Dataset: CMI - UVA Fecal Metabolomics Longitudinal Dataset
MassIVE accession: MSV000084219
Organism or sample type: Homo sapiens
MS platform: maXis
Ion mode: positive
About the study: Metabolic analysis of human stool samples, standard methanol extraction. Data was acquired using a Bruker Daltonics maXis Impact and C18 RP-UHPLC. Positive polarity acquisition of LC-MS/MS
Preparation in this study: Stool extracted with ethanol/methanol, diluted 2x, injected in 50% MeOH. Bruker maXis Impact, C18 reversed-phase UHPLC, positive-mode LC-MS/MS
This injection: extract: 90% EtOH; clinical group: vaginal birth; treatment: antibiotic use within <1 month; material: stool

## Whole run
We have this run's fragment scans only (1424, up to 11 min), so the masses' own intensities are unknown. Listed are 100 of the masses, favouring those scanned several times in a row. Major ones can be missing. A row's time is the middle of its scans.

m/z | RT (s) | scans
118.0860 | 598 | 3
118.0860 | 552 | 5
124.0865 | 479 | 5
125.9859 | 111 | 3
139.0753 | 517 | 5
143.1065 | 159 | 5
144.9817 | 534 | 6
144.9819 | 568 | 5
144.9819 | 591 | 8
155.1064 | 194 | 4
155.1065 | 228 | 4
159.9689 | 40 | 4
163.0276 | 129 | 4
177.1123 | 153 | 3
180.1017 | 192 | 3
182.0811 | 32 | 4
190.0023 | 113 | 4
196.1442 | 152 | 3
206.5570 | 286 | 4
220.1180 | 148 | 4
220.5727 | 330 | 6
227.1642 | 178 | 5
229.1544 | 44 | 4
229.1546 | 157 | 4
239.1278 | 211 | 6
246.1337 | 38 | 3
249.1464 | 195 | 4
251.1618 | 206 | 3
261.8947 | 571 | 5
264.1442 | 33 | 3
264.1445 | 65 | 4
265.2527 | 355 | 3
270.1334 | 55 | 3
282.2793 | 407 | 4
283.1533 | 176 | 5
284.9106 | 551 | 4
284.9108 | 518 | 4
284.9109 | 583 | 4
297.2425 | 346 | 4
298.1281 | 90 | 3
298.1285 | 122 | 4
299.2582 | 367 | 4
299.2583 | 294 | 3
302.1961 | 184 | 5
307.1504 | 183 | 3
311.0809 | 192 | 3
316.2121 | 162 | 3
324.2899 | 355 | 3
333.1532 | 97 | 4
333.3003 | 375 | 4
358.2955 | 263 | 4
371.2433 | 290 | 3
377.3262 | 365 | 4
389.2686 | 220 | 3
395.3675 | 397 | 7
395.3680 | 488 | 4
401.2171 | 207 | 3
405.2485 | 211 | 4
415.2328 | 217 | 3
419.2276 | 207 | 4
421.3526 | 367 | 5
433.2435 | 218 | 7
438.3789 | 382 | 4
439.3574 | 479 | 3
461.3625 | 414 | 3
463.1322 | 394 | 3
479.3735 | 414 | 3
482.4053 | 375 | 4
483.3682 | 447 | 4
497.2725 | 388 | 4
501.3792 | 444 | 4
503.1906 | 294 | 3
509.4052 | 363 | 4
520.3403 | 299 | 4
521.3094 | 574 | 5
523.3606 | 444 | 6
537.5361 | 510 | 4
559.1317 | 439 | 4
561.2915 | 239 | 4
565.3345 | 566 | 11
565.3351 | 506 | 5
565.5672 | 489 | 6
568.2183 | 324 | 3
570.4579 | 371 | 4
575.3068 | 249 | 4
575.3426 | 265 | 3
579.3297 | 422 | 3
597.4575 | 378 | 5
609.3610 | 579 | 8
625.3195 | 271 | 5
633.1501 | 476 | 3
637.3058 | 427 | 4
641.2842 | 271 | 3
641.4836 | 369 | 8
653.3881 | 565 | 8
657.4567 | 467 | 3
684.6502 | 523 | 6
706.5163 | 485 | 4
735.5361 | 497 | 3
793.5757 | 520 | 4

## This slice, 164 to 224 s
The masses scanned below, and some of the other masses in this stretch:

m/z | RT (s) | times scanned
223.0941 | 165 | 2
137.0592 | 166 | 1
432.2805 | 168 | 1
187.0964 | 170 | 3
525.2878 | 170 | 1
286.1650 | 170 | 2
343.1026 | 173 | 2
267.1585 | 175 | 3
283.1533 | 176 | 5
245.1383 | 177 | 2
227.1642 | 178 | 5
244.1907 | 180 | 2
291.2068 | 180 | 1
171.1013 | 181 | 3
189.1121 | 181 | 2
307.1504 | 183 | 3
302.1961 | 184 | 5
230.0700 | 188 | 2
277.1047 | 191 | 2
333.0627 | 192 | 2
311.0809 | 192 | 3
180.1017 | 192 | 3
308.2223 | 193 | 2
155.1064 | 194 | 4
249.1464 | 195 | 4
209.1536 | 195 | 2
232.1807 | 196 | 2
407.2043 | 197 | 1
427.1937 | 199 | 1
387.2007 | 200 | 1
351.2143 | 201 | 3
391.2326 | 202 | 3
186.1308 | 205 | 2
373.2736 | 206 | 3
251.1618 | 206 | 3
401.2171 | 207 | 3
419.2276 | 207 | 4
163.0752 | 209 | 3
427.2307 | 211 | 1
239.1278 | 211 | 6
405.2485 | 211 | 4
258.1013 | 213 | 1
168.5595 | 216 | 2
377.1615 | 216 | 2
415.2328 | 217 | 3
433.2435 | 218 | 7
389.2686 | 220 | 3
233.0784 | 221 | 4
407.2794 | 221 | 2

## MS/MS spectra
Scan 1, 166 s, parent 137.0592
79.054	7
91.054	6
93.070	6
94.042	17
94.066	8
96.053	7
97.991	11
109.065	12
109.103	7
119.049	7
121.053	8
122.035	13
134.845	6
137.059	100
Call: Peaks explained: 119.049 C8H7O+, 109.065 C7H9O+, 93.070 C7H9+, 91.054 C7H7+, 79.054 C6H7+. Composition C8H9O2+; not identified further. May be an in-source fragment. (p = 0.94)

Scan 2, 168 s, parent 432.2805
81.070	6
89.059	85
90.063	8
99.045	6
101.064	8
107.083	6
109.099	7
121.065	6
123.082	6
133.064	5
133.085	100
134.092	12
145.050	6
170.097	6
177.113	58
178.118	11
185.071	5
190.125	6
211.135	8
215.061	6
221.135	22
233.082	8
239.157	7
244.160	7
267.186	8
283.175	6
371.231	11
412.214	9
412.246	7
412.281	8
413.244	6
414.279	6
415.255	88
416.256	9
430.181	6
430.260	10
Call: Fragment formulas: 415.255 C18H39O10+, 133.085 C6H13O3+, 89.059 C4H9O2+. Composition C18H42NO10+; not identified further. (p = 1.00) Likely class: Organooxygen compounds.

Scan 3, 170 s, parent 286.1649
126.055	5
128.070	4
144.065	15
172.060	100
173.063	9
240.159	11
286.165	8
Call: Peaks explained: 240.159 C13H22NO3+, 172.060 C7H10NO4+, 144.065 C6H10NO3+, 128.070 C6H10NO2+, 126.055 C6H8NO2+. Ion C14H24NO5+, likely [M+H]+ of C14H23NO5; structure open. (p = 0.97) Likely class: Carboxylic acids and derivatives.

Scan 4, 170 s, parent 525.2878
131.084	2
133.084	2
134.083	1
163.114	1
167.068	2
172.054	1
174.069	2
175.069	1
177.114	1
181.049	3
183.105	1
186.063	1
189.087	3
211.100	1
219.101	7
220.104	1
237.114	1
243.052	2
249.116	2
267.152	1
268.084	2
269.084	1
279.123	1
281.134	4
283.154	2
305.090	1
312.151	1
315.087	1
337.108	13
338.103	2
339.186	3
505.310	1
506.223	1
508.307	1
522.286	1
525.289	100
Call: [M+Na]+ of C22H46O12, probably undecaethylene glycol, OCCOCCOCCOCCOCCOCCOCCOCCOCCOCCOCCO. Another ion of the same compound would help confirm this. (p = 0.76)

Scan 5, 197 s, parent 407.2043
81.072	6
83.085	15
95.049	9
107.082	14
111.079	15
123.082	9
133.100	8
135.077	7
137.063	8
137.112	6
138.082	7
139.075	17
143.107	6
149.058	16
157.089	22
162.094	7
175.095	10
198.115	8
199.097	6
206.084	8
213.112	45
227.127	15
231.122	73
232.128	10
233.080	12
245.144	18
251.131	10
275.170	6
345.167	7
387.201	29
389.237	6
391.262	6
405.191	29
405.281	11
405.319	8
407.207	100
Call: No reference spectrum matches. No confident formula. By mass alone: 143.107 C8H15O2+, 133.100 C10H13+, 95.049 C6H7O+, 83.085 C6H11+.

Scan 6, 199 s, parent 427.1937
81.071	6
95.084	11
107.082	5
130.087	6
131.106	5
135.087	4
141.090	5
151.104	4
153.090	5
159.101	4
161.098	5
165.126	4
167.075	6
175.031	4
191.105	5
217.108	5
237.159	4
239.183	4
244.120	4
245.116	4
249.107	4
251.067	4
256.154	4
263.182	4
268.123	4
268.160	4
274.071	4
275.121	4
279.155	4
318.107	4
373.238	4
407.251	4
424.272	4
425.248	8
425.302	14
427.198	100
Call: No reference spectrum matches. No confident formula. By mass alone: 159.101 C8H15O3+, 130.087 C6H12NO2+.

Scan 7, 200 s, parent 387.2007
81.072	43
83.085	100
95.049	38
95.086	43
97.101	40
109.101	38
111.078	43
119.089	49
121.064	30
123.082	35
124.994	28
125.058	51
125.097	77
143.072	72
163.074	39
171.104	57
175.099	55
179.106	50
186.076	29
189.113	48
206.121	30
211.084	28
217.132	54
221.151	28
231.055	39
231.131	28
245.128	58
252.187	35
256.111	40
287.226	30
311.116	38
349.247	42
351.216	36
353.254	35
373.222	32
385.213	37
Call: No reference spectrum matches. No confident formula. By mass alone: 125.097 C8H13O+, 109.101 C8H13+, 97.101 C7H13+, 95.086 C7H11+, 83.085 C6H11+.

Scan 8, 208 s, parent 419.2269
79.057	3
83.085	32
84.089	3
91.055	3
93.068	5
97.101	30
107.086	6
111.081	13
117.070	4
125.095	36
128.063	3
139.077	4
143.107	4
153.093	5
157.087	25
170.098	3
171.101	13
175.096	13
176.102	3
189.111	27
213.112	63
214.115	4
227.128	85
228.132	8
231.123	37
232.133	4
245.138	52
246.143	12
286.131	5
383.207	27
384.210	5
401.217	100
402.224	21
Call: Assigned ions: 401.217 C20H33O8+, 227.128 C12H19O4+. Tentative composition C20H35O9+.

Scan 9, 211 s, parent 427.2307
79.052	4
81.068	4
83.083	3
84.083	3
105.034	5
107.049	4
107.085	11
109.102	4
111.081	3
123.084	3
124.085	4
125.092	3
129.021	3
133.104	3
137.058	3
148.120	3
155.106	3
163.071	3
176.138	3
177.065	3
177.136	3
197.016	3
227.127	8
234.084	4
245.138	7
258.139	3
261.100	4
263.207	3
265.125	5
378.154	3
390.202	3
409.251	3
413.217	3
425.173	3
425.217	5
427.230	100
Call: Composition C20H36NaO8+; not identified further. Another ion of the same compound would help confirm this.

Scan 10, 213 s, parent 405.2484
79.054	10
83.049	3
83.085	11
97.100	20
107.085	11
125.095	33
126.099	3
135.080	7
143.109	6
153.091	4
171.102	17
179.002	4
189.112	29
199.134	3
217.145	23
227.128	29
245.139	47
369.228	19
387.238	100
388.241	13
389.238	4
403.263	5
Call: Assigned ions: 387.238 C20H35O7+, 245.139 C12H21O5+, 227.128 C12H19O4+, 189.112 C9H17O4+, 125.095 C8H13O+, 97.100 C7H13+. Tentative composition C20H37O8+.

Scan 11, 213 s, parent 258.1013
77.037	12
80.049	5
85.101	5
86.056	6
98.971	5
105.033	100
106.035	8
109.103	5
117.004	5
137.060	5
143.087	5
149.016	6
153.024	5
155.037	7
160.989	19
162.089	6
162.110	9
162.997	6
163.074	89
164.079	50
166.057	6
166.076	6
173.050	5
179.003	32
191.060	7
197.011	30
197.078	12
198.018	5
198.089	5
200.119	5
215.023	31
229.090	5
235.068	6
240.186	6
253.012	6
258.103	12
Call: Probably not a sample metabolite as such: calcium adduct ion, CaC10H20NO4+. (p = 0.52)

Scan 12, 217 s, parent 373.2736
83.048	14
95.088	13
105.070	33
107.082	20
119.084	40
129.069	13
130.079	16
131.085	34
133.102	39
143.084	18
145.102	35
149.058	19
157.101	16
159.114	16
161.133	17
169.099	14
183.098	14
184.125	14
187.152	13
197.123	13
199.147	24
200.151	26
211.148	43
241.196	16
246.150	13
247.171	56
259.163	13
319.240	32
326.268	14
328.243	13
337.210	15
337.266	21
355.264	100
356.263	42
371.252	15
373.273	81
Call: [M+H-2H2O]+ of C24H40O5; probably cholic acid, CC(CCC(=O)O)C1CCC2C3C(O)CC4CC(O)CCC4(C)C3CC(O)C12C or a near isomer. (p = 0.80). Likely class: Steroids and steroid derivatives.
Candidates, with the chance of each: cholic acid, CC(CCC(=O)O)C1CCC2C3C(O)CC4CC(O)CCC4(C)C3CC(O)C12C as [M+H-2H2O]+ 0.16; CC(CCC(=O)O)C1CCC2C3C(O)CC4CCC=CC4(C)C3CC(O)C12C as [M+H-H2O]+ 0.08; Apocholic acid, CC(CCC(=O)O)C1CCC2=C3CCC4CC(O)CCC4(C)C3CC(O)C21C as [M+H-H2O]+ 0.05; CC(CCC(=O)O)C1CCC2C3CCC4(O)CC(O)CCC4(C)C3CC(O)C12C as [M+H-2H2O]+ 0.05; not listed 0.66

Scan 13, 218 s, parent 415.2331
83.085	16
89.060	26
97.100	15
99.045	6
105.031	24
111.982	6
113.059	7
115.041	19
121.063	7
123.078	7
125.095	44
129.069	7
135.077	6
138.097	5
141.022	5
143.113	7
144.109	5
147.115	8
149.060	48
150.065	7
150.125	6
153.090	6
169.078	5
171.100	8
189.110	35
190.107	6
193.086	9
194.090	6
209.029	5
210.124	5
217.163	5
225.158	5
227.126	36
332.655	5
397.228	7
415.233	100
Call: Composition C21H35O8+; not identified further. This scan alone may not settle the call.

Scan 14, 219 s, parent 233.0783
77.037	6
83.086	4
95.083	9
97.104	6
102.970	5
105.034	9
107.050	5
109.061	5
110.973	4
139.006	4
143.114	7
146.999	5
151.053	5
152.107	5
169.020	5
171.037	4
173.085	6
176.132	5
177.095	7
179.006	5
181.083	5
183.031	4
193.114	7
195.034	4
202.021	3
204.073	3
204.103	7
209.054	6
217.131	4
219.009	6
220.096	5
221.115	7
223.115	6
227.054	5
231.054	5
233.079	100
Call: Tentative composition C11H14NaO4+.

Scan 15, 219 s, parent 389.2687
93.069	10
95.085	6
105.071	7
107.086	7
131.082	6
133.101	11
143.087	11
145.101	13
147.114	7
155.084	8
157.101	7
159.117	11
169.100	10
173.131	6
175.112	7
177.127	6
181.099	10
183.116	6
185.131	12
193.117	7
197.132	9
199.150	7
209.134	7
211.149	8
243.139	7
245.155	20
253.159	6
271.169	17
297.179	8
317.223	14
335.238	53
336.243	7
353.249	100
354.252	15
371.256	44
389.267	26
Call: Fragments: 371.256 C24H35O3+, 335.238 C24H31O+. Composition C24H37O4+; not identified further. (p = 1.00) Likely class: Steroids and steroid derivatives.

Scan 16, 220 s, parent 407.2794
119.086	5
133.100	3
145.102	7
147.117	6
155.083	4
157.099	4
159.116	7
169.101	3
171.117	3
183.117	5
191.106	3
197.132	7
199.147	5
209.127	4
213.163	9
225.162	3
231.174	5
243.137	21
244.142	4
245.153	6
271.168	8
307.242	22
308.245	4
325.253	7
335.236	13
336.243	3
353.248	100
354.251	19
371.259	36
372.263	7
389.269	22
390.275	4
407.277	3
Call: Peaks explained: 371.259 C24H35O3+, 353.248 C24H33O2+. [M+H]+, C24H38O5, C1C(O)C2C(CC(=O)C3(C)C(C(C)CCC(=O)O)CCC23)C2(C)CCC(O)CC12, 3-alpha-7-beta-12-keto [level 2]. Class: Lipids and lipid-like molecules / Steroids and steroid derivatives.

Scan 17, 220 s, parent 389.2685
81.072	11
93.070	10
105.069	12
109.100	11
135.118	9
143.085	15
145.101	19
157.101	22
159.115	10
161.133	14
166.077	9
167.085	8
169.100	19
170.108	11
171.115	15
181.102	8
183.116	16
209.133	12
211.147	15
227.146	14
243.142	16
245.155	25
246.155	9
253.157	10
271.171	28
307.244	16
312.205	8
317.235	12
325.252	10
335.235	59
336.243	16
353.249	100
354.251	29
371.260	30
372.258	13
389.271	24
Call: Appears at about the same time as scan 16, and the two masses fit one molecule, C24H38O5, as [M+H]+ there and [M+H-H2O]+ here. The ion is then C24H37O4+.

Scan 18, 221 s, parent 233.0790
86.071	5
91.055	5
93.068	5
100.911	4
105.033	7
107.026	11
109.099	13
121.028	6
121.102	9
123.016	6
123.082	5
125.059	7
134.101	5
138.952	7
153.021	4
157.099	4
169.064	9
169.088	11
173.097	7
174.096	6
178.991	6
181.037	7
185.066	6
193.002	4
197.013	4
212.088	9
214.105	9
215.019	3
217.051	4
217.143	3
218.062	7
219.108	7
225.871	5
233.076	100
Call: Fragment formulas: 125.059 C7H9O2+, 121.102 C9H13+. Tentative composition C11H14NaO4+.

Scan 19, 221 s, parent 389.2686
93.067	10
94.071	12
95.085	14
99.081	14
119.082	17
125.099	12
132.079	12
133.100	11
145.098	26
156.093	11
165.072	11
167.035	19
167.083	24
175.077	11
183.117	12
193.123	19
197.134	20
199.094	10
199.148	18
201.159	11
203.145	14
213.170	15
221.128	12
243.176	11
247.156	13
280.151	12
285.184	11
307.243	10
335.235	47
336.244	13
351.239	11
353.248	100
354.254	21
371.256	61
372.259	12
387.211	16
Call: Comes out with scan 16, and together they fit one molecule, C24H38O5, as [M+H]+ there and [M+H-H2O]+ here. So this ion is probably C24H37O4+.

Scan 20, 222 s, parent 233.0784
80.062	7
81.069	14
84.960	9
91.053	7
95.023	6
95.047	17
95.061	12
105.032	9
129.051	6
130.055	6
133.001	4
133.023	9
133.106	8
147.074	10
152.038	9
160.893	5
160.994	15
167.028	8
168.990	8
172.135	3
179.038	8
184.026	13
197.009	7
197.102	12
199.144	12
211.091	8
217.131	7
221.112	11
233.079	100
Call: Assigned product ions: 95.047 C4H8NaO+, 81.069 C6H9+. Tentative composition C11H14NaO4+.

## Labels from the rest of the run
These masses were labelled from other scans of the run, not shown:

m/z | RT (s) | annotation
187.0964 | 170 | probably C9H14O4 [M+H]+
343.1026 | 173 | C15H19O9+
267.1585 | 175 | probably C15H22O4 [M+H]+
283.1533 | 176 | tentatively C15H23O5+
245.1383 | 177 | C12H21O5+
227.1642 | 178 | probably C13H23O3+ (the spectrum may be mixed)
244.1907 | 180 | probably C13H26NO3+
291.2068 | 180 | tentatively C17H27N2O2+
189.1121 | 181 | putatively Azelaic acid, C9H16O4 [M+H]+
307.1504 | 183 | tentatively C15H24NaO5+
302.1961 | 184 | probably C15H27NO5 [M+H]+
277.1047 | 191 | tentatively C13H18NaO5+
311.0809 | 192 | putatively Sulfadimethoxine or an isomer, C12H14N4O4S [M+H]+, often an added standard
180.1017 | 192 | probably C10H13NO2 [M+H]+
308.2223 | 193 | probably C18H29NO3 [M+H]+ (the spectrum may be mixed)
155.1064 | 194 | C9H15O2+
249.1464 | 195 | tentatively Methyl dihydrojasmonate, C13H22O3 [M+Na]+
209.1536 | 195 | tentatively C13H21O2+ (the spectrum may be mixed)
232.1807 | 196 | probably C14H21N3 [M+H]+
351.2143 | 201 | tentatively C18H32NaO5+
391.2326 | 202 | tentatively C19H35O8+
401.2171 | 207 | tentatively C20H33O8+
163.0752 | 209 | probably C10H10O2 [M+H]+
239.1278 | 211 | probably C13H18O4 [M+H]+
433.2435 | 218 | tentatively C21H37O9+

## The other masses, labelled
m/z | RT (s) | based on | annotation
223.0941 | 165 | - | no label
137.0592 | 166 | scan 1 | C8H9O2+
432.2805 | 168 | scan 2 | C18H42NO10+
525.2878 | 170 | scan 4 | likely undecaethylene glycol, C22H46O12 [M+Na]+, usually a lab contaminant
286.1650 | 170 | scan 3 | probably C14H23NO5 [M+H]+
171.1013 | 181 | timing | probably [M+H-H2O]+ of the molecule that gives 189.1121 (putatively Azelaic acid)
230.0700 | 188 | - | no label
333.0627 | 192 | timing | probably [M+Na]+ of the molecule that gives 311.0809 (putatively Sulfadimethoxine or an isomer), often an added standard
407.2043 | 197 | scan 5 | no label
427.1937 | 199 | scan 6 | no label
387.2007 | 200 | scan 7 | no label
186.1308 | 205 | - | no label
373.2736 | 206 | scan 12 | likely cholic acid or an isomer, C24H40O5 [M+H-2H2O]+
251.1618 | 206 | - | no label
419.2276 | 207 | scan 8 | tentatively C20H35O9+
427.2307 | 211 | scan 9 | probably C20H36NaO8+
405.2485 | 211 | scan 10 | tentatively C20H37O8+
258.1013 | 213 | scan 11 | probably a calcium adduct ion
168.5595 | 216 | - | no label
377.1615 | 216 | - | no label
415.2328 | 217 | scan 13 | probably C21H35O8+
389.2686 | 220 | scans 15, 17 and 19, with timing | probably [M+H-H2O]+ of the molecule that gives 407.2794 (putatively 3-alpha-7-beta-12-keto)
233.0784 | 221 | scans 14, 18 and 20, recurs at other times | tentatively C11H14NaO4+ (perhaps background, or a peak's tail)
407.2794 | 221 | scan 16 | putatively 3-alpha-7-beta-12-keto, C24H38O5 [M+H]+

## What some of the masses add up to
- At 181 s, 2 masses probably come from one molecule, putatively Azelaic acid (C9H16O4): 189.1121 [M+H]+ and 171.1013 [M+H-H2O]+.
- At 192 s, 2 masses probably come from one molecule, putatively Sulfadimethoxine or an isomer (C12H14N4O4S), often an added standard: 311.0809 [M+H]+ and 333.0627 [M+Na]+.
- At 221 s, 2 masses probably come from one molecule, putatively 3-alpha-7-beta-12-keto (C24H38O5): 407.2794 [M+H]+ and 389.2686 [M+H-H2O]+.